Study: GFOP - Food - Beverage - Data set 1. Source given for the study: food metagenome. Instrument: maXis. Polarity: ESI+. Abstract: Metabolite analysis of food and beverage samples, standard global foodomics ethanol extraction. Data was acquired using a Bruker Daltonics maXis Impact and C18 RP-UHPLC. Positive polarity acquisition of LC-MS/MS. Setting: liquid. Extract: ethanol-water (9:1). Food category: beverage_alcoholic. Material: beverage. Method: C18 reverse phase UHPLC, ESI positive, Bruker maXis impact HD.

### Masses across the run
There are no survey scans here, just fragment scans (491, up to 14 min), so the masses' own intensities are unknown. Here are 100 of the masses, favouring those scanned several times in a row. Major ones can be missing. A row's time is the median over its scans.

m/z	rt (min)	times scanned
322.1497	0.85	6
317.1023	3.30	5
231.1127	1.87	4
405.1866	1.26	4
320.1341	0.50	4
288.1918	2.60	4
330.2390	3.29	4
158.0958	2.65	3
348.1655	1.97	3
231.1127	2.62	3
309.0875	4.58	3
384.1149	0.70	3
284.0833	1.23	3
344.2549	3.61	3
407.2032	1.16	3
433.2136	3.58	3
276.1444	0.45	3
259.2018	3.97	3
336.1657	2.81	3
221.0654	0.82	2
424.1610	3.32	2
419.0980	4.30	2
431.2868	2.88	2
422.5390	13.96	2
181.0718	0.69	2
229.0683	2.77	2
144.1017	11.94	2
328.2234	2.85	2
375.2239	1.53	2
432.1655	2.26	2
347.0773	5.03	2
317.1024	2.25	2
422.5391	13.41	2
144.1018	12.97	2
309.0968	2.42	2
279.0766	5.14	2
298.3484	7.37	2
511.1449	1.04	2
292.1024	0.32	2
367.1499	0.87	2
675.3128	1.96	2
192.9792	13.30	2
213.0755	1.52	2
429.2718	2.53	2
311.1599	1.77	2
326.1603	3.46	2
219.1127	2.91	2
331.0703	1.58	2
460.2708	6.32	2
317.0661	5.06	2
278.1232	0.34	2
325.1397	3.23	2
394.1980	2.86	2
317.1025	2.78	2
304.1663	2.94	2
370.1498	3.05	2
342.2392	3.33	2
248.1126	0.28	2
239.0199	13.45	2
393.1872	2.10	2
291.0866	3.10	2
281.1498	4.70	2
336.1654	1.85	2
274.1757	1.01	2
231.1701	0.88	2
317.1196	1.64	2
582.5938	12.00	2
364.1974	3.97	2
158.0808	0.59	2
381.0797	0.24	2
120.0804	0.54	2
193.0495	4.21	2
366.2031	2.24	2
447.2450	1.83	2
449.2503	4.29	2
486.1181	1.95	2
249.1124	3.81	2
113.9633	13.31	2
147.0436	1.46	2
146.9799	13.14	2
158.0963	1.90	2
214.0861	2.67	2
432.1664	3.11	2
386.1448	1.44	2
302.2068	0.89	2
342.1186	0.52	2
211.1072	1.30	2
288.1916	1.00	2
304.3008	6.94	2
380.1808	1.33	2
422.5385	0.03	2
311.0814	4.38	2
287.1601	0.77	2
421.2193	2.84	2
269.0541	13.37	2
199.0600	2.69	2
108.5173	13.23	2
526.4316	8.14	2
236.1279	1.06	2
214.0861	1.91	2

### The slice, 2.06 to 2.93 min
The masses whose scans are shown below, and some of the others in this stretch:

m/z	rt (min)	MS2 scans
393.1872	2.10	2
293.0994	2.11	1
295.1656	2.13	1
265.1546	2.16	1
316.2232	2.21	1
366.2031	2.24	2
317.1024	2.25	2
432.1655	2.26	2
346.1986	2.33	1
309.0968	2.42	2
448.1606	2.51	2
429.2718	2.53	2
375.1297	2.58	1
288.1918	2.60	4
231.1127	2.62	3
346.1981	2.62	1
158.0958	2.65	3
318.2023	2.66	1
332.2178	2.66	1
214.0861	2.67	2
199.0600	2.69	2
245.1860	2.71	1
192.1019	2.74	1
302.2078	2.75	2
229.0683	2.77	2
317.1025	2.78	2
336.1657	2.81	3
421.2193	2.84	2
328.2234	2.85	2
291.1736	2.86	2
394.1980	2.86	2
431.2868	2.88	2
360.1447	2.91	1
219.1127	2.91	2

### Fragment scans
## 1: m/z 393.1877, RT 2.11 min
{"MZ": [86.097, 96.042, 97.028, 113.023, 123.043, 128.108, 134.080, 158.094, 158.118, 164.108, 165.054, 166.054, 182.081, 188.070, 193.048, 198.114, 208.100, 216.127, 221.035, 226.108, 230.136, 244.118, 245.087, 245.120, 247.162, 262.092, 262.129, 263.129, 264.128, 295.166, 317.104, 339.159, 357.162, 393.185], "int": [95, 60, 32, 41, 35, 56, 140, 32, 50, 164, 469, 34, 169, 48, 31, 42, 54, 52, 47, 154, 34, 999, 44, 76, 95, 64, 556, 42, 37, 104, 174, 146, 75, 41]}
Fragments with one fitting formula: 164.108 C10H14NO+, 128.108 C7H14NO+, 86.097 C5H12N+.

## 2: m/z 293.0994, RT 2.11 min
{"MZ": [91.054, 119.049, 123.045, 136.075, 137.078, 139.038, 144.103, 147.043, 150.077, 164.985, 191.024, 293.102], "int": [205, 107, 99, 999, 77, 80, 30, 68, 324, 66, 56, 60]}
Fragments with one fitting formula: 91.054 C7H7+. Commonly read as 91.054 (benzyl or tropylium), though other structures fit.

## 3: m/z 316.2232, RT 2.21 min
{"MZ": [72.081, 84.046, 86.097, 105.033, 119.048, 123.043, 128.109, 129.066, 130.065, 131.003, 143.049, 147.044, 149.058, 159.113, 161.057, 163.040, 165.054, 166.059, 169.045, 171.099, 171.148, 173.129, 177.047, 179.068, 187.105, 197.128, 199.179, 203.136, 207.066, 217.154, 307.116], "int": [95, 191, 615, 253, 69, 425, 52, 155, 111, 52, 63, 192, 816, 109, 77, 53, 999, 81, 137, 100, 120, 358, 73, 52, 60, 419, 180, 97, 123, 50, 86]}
Best ion formula, uncertain: C15H30N3O4+. This spectrum alone may not be enough to confirm it.

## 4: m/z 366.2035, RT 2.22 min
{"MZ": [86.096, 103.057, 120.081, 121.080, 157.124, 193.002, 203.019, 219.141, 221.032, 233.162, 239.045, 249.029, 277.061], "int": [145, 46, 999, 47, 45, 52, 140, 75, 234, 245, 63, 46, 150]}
Best ion formula, uncertain: C18H28N3O5+. This spectrum alone may not be enough to confirm it.
Structure candidates for C18H27N3O5 [M+H]+, most likely first:
- Leu-Ser-Phe, CC(C)CC(N)C(=O)NC(CO)C(=O)NC(Cc1ccccc1)C(=O)O, p=17%
- Ile-Ser-Phe, CCC(C)C(N)C(=O)NC(CO)C(=O)NC(Cc1ccccc1)C(=O)O, p=6%
- other, p=77%

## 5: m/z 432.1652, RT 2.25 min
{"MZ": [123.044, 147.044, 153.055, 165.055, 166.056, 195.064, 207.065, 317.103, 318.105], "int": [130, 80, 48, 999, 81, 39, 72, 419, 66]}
Peaks explained: 317.103 C17H17O6+, 207.065 C11H11O4+, 165.055 C9H9O3+, 153.055 C8H9O3+, 147.044 C9H7O2+, 123.044 C7H7O2+. Best ion formula, uncertain: C22H26NO8+.

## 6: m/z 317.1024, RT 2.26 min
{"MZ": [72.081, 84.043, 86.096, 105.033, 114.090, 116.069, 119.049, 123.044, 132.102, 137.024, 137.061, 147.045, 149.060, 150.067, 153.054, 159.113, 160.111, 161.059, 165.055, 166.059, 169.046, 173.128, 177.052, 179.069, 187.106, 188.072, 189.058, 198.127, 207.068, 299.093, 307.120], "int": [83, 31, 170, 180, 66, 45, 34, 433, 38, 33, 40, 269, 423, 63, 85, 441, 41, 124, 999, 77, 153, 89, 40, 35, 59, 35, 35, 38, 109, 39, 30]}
Fragments with one fitting formula: 86.096 C5H12N+, 72.081 C4H10N+. Commonly read as 86.096 (leucine or isoleucine immonium), though other structures fit.

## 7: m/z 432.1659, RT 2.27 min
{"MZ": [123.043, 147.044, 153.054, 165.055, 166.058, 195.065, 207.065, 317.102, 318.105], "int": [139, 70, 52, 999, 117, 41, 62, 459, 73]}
Assigned ions: 317.102 C17H17O6+, 165.055 C9H9O3+. Best ion formula, uncertain: C22H26NO8+.

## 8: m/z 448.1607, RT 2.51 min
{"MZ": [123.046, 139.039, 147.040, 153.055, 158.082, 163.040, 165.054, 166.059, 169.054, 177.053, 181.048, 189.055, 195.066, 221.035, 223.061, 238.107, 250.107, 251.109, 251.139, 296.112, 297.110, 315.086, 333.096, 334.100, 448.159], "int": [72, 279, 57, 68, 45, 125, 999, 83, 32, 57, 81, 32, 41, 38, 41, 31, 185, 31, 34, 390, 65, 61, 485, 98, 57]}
Fragments with one fitting formula: 153.055 C8H9O3+, 139.039 C7H7O3+.

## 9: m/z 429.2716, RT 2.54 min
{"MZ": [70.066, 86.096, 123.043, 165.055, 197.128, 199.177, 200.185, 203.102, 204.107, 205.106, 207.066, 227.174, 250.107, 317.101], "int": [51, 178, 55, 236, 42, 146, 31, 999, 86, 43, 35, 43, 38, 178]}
Fragment formulas: 227.174 C12H23N2O2+, 203.102 C8H15N2O4+, 165.055 C9H9O3+, 86.096 C5H12N+. C20H37N4O6+; most likely C20H36N4O6 as [M+H]+. No structure assigned. Class: Polypeptides.

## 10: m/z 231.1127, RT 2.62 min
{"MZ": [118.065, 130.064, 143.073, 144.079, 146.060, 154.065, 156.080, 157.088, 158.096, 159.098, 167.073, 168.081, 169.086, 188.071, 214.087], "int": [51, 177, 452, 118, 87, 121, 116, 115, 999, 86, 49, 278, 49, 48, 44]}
Peaks explained: 168.081 C12H10N+, 158.096 C11H12N+. C13H14N2O2, seen as [M+H]+. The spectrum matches Tetrahydroharman-3-carboxylic acid, c1cccc2[nH]c3c(c12)CC(C(=O)O)NC3C (MSI level 2). Isomers are not excluded. (Harmala alkaloids)

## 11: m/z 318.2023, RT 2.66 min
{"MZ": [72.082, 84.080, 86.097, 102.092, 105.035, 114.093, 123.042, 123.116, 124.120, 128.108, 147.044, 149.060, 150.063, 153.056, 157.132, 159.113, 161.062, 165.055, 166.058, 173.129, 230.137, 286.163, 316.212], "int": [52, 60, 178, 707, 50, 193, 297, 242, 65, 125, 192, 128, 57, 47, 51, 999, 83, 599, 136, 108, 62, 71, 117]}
Best ion formula, uncertain: C14H28N3O5+. This spectrum alone may not be enough to confirm it.

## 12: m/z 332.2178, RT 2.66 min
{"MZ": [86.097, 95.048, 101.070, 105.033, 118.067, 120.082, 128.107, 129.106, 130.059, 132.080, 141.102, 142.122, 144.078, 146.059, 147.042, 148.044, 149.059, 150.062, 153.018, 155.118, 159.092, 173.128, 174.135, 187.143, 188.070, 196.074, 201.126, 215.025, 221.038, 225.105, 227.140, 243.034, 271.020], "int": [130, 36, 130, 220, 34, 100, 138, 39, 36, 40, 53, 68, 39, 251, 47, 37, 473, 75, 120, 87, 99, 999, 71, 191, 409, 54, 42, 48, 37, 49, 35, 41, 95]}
Fragments with one fitting formula: 128.107 C7H14NO+, 101.070 C4H9N2O+, 86.097 C5H12N+.

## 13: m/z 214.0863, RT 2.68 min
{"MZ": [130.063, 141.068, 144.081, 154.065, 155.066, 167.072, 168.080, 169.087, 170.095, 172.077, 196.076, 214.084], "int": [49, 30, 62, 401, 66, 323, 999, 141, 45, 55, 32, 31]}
Appears at about the same time as scan 10, and the two masses fit one molecule, C13H14N2O2, as [M+H]+ there and [M+H-NH3]+ here. That would make the ion C13H12NO2+.

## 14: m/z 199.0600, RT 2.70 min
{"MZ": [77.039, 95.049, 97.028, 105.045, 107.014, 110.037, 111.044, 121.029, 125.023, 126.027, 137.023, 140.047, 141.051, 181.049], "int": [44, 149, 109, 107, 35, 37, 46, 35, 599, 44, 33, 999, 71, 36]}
The precursor loses C3H6O2 (methyl acetate or propionic acid) to 125.023. Level 3: C9H10O5 | [M+H]+ | Syringic acid or isomer | COc1cc(C(=O)O)cc(OC)c1O. Compound class: Benzenoids > Benzene and substituted derivatives.

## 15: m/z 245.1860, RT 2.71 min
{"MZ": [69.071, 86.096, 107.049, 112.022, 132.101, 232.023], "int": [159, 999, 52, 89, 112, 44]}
Fragment formulas: 86.096 C5H12N+, 69.071 C5H9+. C12H25N2O3+; most likely C12H24N2O3 as [M+H]+. No structure assigned. Class: Carboxylic acids and derivatives.
Structure candidates for C12H24N2O3 [M+H]+, most likely first:
- Isoleucylisoleucine, CCC(C)C(N)C(=O)NC(C(=O)O)C(C)CC, p=6%
- Leucylleucine, CC(C)CC(N)C(=O)NC(CC(C)C)C(=O)O, p=5%
- H-Leu-Ile-OH, CCC(C)C(NC(=O)C(N)CC(C)C)C(=O)O, p=5%
- H-Ile-Leu-OH, CCC(C)C(N)C(=O)NC(CC(C)C)C(=O)O, p=4%
- other, p=80%

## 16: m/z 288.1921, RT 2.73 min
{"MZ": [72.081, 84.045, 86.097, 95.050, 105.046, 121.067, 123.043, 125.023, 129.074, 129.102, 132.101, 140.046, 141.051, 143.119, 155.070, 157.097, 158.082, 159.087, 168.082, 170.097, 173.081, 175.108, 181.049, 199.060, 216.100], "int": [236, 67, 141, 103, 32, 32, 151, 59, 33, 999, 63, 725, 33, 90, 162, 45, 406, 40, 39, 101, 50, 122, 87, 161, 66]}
Peaks explained: 158.082 C7H12NO3+, 129.102 C6H13N2O+, 72.081 C4H10N+. C13H26N3O4+; most likely C13H25N3O4 as [M+H]+. No structure assigned. Class: Carboxylic acids and derivatives.

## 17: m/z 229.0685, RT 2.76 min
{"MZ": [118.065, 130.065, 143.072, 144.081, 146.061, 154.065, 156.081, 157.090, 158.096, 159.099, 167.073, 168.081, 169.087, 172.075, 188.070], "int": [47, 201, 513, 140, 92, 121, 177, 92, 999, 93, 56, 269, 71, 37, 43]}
Fragments with one fitting formula: 156.081 C11H10N+.

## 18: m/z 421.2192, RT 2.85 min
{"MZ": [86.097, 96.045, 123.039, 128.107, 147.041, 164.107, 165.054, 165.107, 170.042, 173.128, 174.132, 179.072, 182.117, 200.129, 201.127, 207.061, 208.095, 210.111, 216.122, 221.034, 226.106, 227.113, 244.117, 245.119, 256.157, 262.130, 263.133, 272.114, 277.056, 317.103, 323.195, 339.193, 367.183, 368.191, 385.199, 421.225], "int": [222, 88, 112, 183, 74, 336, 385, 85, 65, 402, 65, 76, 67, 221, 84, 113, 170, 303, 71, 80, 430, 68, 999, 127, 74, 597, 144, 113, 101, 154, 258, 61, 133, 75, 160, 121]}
Neutral losses: 2 H2O to 385.199. Fragments with one fitting formula: 164.107 C10H14NO+, 96.045 C5H6NO+, 86.097 C5H12N+. Commonly read as 86.097 (leucine or isoleucine immonium), though other structures fit.

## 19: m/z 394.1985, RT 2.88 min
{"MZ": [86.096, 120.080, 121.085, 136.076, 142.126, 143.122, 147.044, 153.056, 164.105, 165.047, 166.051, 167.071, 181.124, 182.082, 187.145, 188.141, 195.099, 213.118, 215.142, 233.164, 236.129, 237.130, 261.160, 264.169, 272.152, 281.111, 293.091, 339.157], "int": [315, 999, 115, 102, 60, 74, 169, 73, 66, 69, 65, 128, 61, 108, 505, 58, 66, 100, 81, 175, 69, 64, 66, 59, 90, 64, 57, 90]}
C19H28N3O6+; most likely C19H27N3O6 as [M+H]+. No structure assigned. This scan alone may not settle the call.
Structure candidates for C19H27N3O6 [M+H]+, most likely first:
- Leu-Phe-Asp, CC(C)CC(N)C(=O)NC(Cc1ccccc1)C(=O)NC(CC(=O)O)C(=O)O, p=14%
- Ile-Phe-Asp, CCC(C)C(N)C(=O)NC(Cc1ccccc1)C(=O)NC(CC(=O)O)C(=O)O, p=4%
- other, p=82%

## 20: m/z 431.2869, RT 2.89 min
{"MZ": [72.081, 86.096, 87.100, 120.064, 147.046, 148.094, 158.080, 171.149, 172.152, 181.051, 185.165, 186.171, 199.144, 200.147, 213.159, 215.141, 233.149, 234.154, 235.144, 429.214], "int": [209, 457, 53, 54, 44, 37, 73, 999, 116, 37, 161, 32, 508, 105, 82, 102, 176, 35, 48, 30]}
Fragments: 233.149 C10H21N2O4+, 199.144 C10H19N2O2+, 185.165 C10H21N2O+, 171.149 C9H19N2O+, 86.096 C5H12N+, 72.081 C4H10N+. C20H39N4O6+; most likely C20H38N4O6 as [M+H]+. No structure assigned.
Structure candidates for C20H38N4O6 [M+H]+, most likely first:
- CC(C)CC(NC(=O)C(NC(=O)C(N)C(C)C)C(C)C)C(=O)NC(C(=O)O)C(C)O (in silico), p=8%
- CCC(C)C(NC(=O)C(NC(=O)C(N)C(C)C)C(C)C)C(=O)NC(C(=O)O)C(C)O (in silico), p=5%
- other, p=87%

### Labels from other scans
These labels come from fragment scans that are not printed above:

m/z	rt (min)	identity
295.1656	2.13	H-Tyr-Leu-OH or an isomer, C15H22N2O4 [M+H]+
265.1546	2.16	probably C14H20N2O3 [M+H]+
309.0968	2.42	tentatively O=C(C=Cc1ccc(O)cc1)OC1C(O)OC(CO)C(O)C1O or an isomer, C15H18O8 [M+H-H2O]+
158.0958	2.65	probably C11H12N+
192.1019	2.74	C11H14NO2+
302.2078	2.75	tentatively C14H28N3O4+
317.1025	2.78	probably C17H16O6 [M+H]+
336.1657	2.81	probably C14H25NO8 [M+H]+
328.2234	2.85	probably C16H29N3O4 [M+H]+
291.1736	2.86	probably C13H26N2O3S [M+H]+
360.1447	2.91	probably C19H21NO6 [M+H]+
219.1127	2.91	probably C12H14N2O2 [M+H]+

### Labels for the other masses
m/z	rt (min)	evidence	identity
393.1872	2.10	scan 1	unassigned
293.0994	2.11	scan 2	unassigned
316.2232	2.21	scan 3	tentatively C15H30N3O4+
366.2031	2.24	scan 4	tentatively C18H28N3O5+
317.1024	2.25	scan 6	unassigned
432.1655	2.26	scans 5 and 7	tentatively C22H26NO8+
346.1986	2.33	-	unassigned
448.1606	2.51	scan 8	unassigned
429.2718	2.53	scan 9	probably C20H36N4O6 [M+H]+
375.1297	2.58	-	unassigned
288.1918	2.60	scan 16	probably C13H25N3O4 [M+H]+
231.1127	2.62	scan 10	putatively Tetrahydroharman-3-carboxylic acid, C13H14N2O2 [M+H]+
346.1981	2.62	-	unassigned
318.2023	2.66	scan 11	tentatively C14H28N3O5+
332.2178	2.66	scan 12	unassigned
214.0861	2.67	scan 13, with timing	probably [M+H-NH3]+ of the molecule that gives 231.1127 (putatively Tetrahydroharman-3-carboxylic acid)
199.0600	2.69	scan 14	tentatively Syringic acid or an isomer, C9H10O5 [M+H]+
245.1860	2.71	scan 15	probably C12H24N2O3 [M+H]+
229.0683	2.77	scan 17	unassigned
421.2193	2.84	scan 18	unassigned
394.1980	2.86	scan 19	probably C19H27N3O6 [M+H]+
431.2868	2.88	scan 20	probably C20H38N4O6 [M+H]+

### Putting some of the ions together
- At 2.62 min, 2 masses probably come from one molecule, putatively Tetrahydroharman-3-carboxylic acid (C13H14N2O2): 231.1127 [M+H]+ and 214.0861 [M+H-NH3]+.